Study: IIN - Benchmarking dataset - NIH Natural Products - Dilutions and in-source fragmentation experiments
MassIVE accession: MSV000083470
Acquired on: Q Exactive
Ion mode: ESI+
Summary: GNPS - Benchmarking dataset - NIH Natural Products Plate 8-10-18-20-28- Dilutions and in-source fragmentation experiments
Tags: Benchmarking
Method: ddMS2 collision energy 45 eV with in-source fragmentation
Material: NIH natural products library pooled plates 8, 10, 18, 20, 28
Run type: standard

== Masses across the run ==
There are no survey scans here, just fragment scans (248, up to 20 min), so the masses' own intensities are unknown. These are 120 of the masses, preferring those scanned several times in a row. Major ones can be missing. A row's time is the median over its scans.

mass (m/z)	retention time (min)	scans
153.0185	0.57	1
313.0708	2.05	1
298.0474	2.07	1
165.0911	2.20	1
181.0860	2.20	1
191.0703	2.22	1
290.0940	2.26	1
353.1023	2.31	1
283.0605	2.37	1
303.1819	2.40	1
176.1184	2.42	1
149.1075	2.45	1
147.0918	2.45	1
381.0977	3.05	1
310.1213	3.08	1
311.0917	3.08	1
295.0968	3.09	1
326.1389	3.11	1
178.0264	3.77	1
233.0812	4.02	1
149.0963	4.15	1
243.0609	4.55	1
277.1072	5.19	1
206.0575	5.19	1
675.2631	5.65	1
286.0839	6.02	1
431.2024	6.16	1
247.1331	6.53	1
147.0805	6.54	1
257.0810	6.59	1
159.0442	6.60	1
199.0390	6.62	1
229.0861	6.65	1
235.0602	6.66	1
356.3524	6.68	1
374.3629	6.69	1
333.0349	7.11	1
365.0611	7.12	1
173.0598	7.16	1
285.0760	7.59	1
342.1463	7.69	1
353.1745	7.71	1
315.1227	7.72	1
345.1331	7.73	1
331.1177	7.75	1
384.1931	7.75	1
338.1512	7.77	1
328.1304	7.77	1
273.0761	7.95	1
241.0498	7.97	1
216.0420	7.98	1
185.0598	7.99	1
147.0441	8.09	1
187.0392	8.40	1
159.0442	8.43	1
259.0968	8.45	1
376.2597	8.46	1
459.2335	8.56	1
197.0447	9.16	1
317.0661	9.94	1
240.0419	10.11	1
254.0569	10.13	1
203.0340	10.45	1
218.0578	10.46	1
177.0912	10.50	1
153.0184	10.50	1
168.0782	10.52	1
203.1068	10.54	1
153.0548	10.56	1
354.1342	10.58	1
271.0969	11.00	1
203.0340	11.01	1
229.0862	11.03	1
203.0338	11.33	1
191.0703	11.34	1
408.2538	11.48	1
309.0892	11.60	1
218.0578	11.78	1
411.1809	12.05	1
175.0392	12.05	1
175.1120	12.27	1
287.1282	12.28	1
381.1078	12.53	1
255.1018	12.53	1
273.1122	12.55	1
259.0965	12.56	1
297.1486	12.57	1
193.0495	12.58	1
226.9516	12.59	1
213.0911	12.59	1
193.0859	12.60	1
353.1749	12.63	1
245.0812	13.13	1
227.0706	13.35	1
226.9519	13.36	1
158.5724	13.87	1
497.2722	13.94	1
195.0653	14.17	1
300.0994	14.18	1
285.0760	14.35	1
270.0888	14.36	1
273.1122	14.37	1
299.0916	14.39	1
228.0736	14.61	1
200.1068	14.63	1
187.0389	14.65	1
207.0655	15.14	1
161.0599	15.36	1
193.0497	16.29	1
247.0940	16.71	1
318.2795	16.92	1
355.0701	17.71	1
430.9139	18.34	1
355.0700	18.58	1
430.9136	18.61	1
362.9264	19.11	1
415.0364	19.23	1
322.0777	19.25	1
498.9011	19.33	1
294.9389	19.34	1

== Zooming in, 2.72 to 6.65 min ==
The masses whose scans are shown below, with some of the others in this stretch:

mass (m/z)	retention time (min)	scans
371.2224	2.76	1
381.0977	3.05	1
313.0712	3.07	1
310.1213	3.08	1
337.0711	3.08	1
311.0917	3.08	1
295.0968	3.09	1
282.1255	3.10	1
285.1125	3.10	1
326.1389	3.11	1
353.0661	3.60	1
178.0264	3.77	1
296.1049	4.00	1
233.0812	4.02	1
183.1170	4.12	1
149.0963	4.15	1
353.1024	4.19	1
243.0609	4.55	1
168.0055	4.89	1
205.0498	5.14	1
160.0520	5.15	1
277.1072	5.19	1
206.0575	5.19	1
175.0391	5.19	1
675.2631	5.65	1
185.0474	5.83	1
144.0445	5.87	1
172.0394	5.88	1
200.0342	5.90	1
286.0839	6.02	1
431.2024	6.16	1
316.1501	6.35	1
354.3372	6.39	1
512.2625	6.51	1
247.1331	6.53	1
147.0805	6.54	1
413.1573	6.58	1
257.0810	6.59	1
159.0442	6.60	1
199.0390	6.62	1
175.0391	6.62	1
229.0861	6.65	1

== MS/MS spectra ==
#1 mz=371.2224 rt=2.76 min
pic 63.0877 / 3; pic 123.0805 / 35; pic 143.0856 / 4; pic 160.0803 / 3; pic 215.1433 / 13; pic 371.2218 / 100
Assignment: Ion formula C23H31O4+; adduct and structure open. A better scan would help confirm this.
Assigned peaks: 123.0805 = C8H11O+ | 143.0856 = C11H11+ | 215.1433 = C15H19O+ (loss of C8H12O3) | 371.2218 = C23H31O4+ (precursor)

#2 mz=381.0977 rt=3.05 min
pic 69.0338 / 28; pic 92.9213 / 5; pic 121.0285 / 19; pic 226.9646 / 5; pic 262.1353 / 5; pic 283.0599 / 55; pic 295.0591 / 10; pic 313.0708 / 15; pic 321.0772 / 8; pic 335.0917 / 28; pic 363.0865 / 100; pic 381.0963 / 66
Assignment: Ion formula C21H17O7+; adduct and structure open.
Assigned peaks: 69.0338 = C4H5O+ | 121.0285 = C7H5O2+ | 283.0599 = C16H11O5+ (loss of C5H6O2) | 313.0708 = C17H13O6+ (loss of C4H4O) | 335.0917 = C20H15O5+ (loss of CH2O2) | 363.0865 = C21H15O6+ (loss of H2O) | 381.0963 = C21H17O7+ (precursor)

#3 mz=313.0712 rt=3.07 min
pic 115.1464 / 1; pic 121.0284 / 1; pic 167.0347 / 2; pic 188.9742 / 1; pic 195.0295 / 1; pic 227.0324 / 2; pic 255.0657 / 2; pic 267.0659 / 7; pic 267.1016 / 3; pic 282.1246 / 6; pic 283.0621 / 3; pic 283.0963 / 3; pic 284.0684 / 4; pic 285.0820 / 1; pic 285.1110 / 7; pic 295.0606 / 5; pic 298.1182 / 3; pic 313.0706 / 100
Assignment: Ion formula probably C17H13O6+.

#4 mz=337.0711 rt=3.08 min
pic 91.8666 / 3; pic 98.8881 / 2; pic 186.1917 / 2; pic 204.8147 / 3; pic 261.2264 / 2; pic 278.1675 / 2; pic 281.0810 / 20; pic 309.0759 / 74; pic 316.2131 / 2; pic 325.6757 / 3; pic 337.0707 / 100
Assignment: Ion formula probably C19H13O6+.
Assigned peaks: 281.0810 = C17H13O4+ (loss of C2O2) | 309.0759 = C18H13O5+ (loss of CO) | 337.0707 = C19H13O6+ (precursor)

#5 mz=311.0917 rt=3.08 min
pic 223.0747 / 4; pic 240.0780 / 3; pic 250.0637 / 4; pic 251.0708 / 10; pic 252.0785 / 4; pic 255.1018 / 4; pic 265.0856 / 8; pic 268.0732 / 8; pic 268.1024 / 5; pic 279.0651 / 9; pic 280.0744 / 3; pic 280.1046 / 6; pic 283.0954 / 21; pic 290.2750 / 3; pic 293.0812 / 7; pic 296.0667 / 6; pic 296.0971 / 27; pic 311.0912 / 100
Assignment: Ion formula C18H15O5+; adduct and structure open.

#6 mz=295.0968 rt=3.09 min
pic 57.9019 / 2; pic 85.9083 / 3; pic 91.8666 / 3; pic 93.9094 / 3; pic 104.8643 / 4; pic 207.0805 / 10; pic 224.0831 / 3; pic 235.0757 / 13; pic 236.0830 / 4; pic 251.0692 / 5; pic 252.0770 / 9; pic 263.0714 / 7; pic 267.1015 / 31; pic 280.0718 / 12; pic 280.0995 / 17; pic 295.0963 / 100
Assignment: Ion formula C18H15O4+; adduct and structure open.
Assigned peaks: 207.0805 = C15H11O+ (loss of C3H4O3) | 224.0831 = C15H12O2+• | 235.0757 = C16H11O2+ (loss of C2H4O2) | 236.0830 = C16H12O2+• | 267.1015 = C17H15O3+ (loss of CO) | 295.0963 = C18H15O4+ (precursor)

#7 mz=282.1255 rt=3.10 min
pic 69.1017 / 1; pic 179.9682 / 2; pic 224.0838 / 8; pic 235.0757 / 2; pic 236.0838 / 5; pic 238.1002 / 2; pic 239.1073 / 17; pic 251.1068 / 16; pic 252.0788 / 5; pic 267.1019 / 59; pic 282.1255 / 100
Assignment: Formula candidates: C15H21ClNO2+ 0.65. Top candidate: [M+H]+ of C15H20ClNO2. If C15H21ClNO2+: peaks explained: 252.0788 C13H15ClNO2+, 236.0838 C13H15ClNO+, 224.0838 C12H15ClNO+.

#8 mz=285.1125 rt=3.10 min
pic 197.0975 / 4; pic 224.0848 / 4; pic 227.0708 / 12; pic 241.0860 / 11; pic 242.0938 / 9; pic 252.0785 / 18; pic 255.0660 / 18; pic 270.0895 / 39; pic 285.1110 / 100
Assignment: Ion formula C17H17O4+; adduct and structure open.
Assigned peaks: 227.0708 = C14H11O3+ (loss of C3H6O) | 241.0860 = C15H13O3+ (loss of C2H4O) | 242.0938 = C15H14O3+• | 252.0785 = C16H12O3+• | 255.0660 = C15H11O4+ (loss of C2H6) | 270.0895 = C16H14O4+• | 285.1110 = C17H17O4+ (precursor)

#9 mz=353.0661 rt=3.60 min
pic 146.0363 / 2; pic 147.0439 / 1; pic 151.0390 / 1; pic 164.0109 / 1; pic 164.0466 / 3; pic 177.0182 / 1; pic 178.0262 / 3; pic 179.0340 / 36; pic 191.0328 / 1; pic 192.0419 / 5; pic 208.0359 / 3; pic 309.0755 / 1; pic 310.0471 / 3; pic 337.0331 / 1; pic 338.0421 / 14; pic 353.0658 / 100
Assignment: Level 2: Daphnoretin | C19H12O7 | [M+H]+ | COc1cc2cc(Oc3ccc4ccc(=O)oc4c3)c(=O)oc2cc1O No standard was run, so an isomer is possible. (Phenylpropanoids and polyketides / Coumarins and derivatives).
Assigned peaks: 177.0182 = C9H5O4+ (loss of C10H8O3) | 179.0340 = C9H7O4+ (loss of C10H6O3) | 192.0419 = C10H8O4+• | 309.0755 = C18H13O5+ (loss of CO2) | 338.0421 = C18H10O7+• | 353.0658 = C19H13O7+ (precursor)

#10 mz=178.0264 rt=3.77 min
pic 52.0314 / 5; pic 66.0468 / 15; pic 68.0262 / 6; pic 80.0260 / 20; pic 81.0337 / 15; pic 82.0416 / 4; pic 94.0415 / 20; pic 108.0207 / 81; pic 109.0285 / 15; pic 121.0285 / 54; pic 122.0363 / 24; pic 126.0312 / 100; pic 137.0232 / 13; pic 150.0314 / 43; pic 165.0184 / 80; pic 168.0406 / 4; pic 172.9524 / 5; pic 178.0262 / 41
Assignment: Mass differences fit CO to 150.0314. Low-mass fragments fit 109.0285 C6H5O2+, 81.0337 C5H5O+. Formula candidates: C5H9NO4P+ 0.21.

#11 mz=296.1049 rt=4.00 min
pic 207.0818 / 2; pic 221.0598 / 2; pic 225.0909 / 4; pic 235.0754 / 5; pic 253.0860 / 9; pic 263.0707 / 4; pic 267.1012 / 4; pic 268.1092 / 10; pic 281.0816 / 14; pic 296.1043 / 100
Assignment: Mass differences fit CO to 268.1092. Formula candidates: C14H19NO4P+ 0.60. Top candidate: [M+H]+ of C14H18NO4P.

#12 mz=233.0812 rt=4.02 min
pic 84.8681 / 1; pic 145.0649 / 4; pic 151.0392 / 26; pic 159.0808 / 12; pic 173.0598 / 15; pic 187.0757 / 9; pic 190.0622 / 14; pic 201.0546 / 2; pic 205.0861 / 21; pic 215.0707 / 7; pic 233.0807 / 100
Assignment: Ion formula C13H13O4+; adduct and structure open.
Assigned peaks: 145.0649 = C10H9O+ (loss of C3H4O3) | 151.0392 = C8H7O3+ (loss of C5H6O) | 159.0808 = C11H11O+ (loss of C2H2O3) | 173.0598 = C11H9O2+ (loss of C2H4O2) | 187.0757 = C12H11O2+ (loss of CH2O2) | 190.0622 = C11H10O3+• | 201.0546 = C12H9O3+ (loss of CH4O) | 205.0861 = C12H13O3+ (loss of CO) | 215.0707 = C13H11O3+ (loss of H2O) | 233.0807 = C13H13O4+ (precursor)

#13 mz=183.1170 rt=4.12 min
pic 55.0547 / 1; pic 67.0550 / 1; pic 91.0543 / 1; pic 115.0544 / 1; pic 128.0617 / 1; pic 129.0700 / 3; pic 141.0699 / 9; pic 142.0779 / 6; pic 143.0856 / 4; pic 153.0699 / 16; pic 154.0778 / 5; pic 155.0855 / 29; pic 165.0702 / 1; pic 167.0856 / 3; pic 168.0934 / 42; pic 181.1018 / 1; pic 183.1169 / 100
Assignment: Ion formula C14H15+; adduct and structure open.
Assigned peaks: 129.0700 = C10H9+ (loss of C4H6) | 141.0699 = C11H9+ (loss of C3H6) | 142.0779 = C11H10+• | 143.0856 = C11H11+ (loss of C3H4) | 153.0699 = C12H9+ (loss of C2H6) | 154.0778 = C12H10+• | 155.0855 = C12H11+ (loss of C2H4) | 167.0856 = C13H11+ (loss of CH4) | 168.0934 = C13H12+• | 183.1169 = C14H15+ (precursor)

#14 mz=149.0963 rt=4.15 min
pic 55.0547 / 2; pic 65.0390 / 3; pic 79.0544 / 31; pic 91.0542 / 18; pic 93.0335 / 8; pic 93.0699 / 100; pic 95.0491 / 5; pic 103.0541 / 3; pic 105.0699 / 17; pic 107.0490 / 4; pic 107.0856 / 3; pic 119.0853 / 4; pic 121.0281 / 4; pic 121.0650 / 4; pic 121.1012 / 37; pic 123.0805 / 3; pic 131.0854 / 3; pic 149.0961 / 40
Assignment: Ion C10H13O+, likely [M+H]+ of C10H12O; structure open.
Structure candidates for C10H12O [M+H]+, most likely first: Mesitaldehyde, Cc1cc(C)c(C=O)c(C)c1 0.11 | Cuminaldehyde, CC(C)c1ccc(C=O)cc1 0.03 | 2,4,5-trimethylbenzaldehyde, Cc1cc(C)c(C=O)cc1C 0.03 | not listed 0.83
Assigned peaks: 79.0544 = C6H7+ (loss of C4H6O) | 91.0542 = C7H7+ (loss of C3H6O) | 93.0335 = C6H5O+ (loss of C4H8) | 93.0699 = C7H9+ (loss of C3H4O) | 95.0491 = C6H7O+ (loss of C4H6) | 105.0699 = C8H9+ (loss of C2H4O) | 107.0490 = C7H7O+ (loss of C3H6) | 119.0853 = C9H11+ (loss of CH2O) | 121.1012 = C9H13+ (loss of CO) | 149.0961 = C10H13O+ (precursor)

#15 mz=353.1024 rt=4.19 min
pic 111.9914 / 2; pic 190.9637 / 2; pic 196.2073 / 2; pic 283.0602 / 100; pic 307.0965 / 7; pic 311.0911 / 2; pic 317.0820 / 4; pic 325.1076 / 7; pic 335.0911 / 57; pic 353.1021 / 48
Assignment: Ion formula C20H17O6+; adduct and structure open.
Assigned peaks: 283.0602 = C16H11O5+ (loss of C4H6O) | 307.0965 = C19H15O4+ (loss of CH2O2) | 325.1076 = C19H17O5+ (loss of CO) | 335.0911 = C20H15O5+ (loss of H2O) | 353.1021 = C20H17O6+ (precursor)

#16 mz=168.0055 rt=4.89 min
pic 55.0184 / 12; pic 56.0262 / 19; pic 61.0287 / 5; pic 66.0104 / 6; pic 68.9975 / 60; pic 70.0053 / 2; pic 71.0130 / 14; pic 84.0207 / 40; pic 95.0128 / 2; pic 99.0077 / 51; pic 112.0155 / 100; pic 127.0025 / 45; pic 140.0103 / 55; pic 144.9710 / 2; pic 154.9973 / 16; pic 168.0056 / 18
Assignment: Mass differences fit CO to 140.0103. Formula candidates: C3H7NO5P+ 0.79. Top candidate: [M+H]+ of C3H6NO5P. If C3H7NO5P+: fragments: 140.0103 C2H7NO4P+, 112.0155 CH7NO3P+, 71.0130 C3H3O2+, 68.9975 C3HO2+, 61.0287 C2H5O2+, 55.0184 C3H3O+.

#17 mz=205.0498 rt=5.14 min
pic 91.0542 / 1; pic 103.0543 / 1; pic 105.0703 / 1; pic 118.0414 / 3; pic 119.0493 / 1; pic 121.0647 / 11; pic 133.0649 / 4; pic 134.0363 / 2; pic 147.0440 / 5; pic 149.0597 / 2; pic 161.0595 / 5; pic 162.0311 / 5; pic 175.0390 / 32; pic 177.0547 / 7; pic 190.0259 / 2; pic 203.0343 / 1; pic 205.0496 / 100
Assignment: Ion formula C11H9O4+; adduct and structure open.
Assigned peaks: 121.0647 = C8H9O+ (loss of C3O3) | 133.0649 = C9H9O+ (loss of C2O3) | 147.0440 = C9H7O2+ (loss of C2H2O2) | 149.0597 = C9H9O2+ (loss of C2O2) | 161.0595 = C10H9O2+ (loss of CO2) | 162.0311 = C9H6O3+• | 175.0390 = C10H7O3+ (loss of CH2O) | 177.0547 = C10H9O3+ (loss of CO) | 205.0496 = C11H9O4+ (precursor)

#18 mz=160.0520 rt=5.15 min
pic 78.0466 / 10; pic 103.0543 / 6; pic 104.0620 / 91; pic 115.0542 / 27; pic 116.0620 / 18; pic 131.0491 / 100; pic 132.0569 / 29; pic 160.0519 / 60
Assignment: Mass differences fit CO to 132.0569, CO2 to 116.0620. Low-mass fragments fit 115.0542 C9H7+, 103.0543 C8H7+.

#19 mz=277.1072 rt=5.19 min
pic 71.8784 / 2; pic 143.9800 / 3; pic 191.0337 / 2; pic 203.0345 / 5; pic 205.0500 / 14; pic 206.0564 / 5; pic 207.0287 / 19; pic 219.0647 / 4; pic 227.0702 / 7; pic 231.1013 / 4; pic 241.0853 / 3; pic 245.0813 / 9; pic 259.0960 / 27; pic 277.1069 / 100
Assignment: Ion formula C15H17O5+; adduct and structure open. Likely class: Coumarins and derivatives.
Assigned peaks: 191.0337 = C10H7O4+ (loss of C5H10O) | 203.0345 = C11H7O4+ (loss of C4H10O) | 205.0500 = C11H9O4+ (loss of C4H8O) | 207.0287 = C10H7O5+ (loss of C5H10) | 219.0647 = C12H11O4+ (loss of C3H6O) | 227.0702 = C14H11O3+ | 231.1013 = C14H15O3+ (loss of CH2O2) | 241.0853 = C15H13O3+ (loss of 2 H2O) | 245.0813 = C14H13O4+ (loss of CH4O) | 259.0960 = C15H15O4+ (loss of H2O) | 277.1069 = C15H17O5+ (precursor)

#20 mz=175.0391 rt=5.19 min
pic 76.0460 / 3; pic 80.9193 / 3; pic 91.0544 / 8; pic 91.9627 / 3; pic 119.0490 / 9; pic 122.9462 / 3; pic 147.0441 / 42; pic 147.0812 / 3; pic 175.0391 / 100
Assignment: Ion formula C10H7O3+; adduct and structure open.
Assigned peaks: 91.0544 = C7H7+ (loss of C3O3) | 119.0490 = C8H7O+ (loss of C2O2) | 147.0441 = C9H7O2+ (loss of CO) | 175.0391 = C10H7O3+ (precursor)

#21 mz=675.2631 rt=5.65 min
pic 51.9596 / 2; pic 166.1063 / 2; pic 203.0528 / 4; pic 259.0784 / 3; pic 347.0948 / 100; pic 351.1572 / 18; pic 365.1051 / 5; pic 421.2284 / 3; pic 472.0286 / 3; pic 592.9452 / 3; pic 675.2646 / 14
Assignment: Ion C32H44NaO14+, likely [M+Na]+ of C32H44O14; structure open.
Assigned peaks: 347.0948 = C12H20NaO10+ | 351.1572 = C20H24NaO4+ | 365.1051 = C12H22NaO11+ | 675.2646 = C32H44NaO14+ (precursor)

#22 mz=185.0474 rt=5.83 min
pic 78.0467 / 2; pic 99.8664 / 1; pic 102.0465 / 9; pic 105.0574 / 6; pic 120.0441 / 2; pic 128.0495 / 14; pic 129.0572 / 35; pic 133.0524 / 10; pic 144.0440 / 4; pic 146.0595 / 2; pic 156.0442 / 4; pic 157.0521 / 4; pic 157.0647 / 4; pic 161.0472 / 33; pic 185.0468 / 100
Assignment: Mass differences fit CO to 157.0521. Low-mass fragments fit 144.0440 C9H6NO+, 128.0495 C9H6N+. Formula candidates: C7H10N2O2P+ 0.11.

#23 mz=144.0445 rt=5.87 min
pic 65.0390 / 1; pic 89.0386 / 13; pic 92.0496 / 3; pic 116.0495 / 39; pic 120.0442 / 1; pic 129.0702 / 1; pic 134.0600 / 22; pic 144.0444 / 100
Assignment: Ion formula C9H6NO+; adduct and structure open.
Assigned peaks: 89.0386 = C7H5+ (loss of C2HNO) | 116.0495 = C8H6N+ (loss of CO) | 144.0444 = C9H6NO+ (precursor)

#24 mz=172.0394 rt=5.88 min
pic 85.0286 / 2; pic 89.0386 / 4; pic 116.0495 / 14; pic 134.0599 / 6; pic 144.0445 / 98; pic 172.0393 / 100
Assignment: Ion formula C10H6NO2+; adduct and structure open.
Assigned peaks: 116.0495 = C8H6N+ (loss of C2O2) | 144.0445 = C9H6NO+ (loss of CO) | 172.0393 = C10H6NO2+ (precursor)

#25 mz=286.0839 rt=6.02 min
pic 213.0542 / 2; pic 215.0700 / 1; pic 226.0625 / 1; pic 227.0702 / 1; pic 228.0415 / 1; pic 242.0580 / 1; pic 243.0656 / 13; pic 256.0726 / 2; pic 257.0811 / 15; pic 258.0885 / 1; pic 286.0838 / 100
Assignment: Mass differences fit CH2O to 256.0726. Formula candidates: C12H17NO5P+ 0.64; C17H13NNaO2+ 0.11. Top candidate: [M+H]+ of C12H16NO5P. If C12H17NO5P+: fragment formulas: 258.0885 C11H17NO4P+, 256.0726 C11H15NO4P+, 242.0580 C10H13NO4P+, 228.0415 C9H11NO4P+, 226.0625 C10H13NO3P+.

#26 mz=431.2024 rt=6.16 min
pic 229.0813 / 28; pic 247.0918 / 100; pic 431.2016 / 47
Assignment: Formula candidates: C19H31N2O9+ 0.58. If C19H31N2O9+: assigned product ions: 247.0918 C9H15N2O6+, 229.0813 C9H13N2O5+.

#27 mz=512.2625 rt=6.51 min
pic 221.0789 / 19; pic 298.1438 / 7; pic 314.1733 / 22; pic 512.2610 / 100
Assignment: [M+Na]+ of C27H39NO7; best candidate, uncertain: Isomigrastatin, COC1C=CCCC=CC(=O)OC(C(C)=CC(C)C(=O)CCCC2CC(=O)N=C(O)C2)C(C)C1O. Likely class: Macrolides and analogues.
Structure candidates for C27H39NO7 [M+Na]+, most likely first: Isomigrastatin, COC1C=CCCC=CC(=O)OC(C(C)=CC(C)C(=O)CCCC2CC(=O)N=C(O)C2)C(C)C1O 0.53 | COC1C=CCCC=CC(=O)OC(C(C)C(=O)CCCN2C(=O)CCCC2=O)C(C)=CC(C)C1O 0.03 | not listed 0.44
Assigned peaks: 221.0789 = C10H14NaO4+ | 298.1438 = C18H20NO3+ | 314.1733 = C17H25NNaO3+ (loss of C10H14O4) | 512.2610 = C27H39NNaO7+ (precursor)

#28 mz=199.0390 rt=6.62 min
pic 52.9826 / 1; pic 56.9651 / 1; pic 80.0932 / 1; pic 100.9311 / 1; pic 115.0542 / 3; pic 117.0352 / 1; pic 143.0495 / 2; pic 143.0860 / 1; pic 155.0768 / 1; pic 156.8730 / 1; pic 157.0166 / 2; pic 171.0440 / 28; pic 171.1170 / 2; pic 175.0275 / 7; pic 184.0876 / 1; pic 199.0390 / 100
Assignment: Mass differences fit CO to 171.0440. Formula candidates: C12H7O3+ 0.81. Top candidate: [M+H]+ of C12H6O3. If C12H7O3+: assigned ions: 171.0440 C11H7O2+, 143.0495 C10H7O+, 115.0542 C9H7+.

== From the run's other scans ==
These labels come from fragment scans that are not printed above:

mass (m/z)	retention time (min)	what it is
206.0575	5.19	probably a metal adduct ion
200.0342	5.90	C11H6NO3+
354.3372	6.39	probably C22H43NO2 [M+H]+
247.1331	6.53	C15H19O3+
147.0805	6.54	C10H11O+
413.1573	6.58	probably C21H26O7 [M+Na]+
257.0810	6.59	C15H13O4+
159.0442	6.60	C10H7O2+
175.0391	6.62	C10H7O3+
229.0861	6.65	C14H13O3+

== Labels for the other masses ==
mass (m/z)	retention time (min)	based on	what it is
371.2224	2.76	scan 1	probably C23H31O4+
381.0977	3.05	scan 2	C21H17O7+
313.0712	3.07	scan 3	tentatively C17H13O6+
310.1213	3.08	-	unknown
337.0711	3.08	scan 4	tentatively C19H13O6+
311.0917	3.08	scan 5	probably C18H15O5+
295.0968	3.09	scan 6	C18H15O4+
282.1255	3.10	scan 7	unknown
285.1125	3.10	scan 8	C17H17O4+
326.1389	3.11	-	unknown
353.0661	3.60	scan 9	putatively Daphnoretin, C19H12O7 [M+H]+
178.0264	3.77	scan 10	unknown
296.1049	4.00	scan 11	unknown
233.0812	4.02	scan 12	C13H13O4+
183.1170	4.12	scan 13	C14H15+
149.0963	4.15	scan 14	probably C10H12O [M+H]+
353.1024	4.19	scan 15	C20H17O6+
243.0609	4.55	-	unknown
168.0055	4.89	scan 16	unknown
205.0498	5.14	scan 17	C11H9O4+
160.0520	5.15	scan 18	unknown
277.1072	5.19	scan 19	C15H17O5+
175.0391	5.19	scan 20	C10H7O3+
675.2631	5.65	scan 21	probably C32H44O14 [M+Na]+
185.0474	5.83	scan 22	unknown
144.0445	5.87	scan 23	C9H6NO+
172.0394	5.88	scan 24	C10H6NO2+
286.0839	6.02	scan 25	unknown
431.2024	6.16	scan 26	unknown
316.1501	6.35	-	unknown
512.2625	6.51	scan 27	tentatively Isomigrastatin, C27H39NO7 [M+Na]+
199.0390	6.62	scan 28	unknown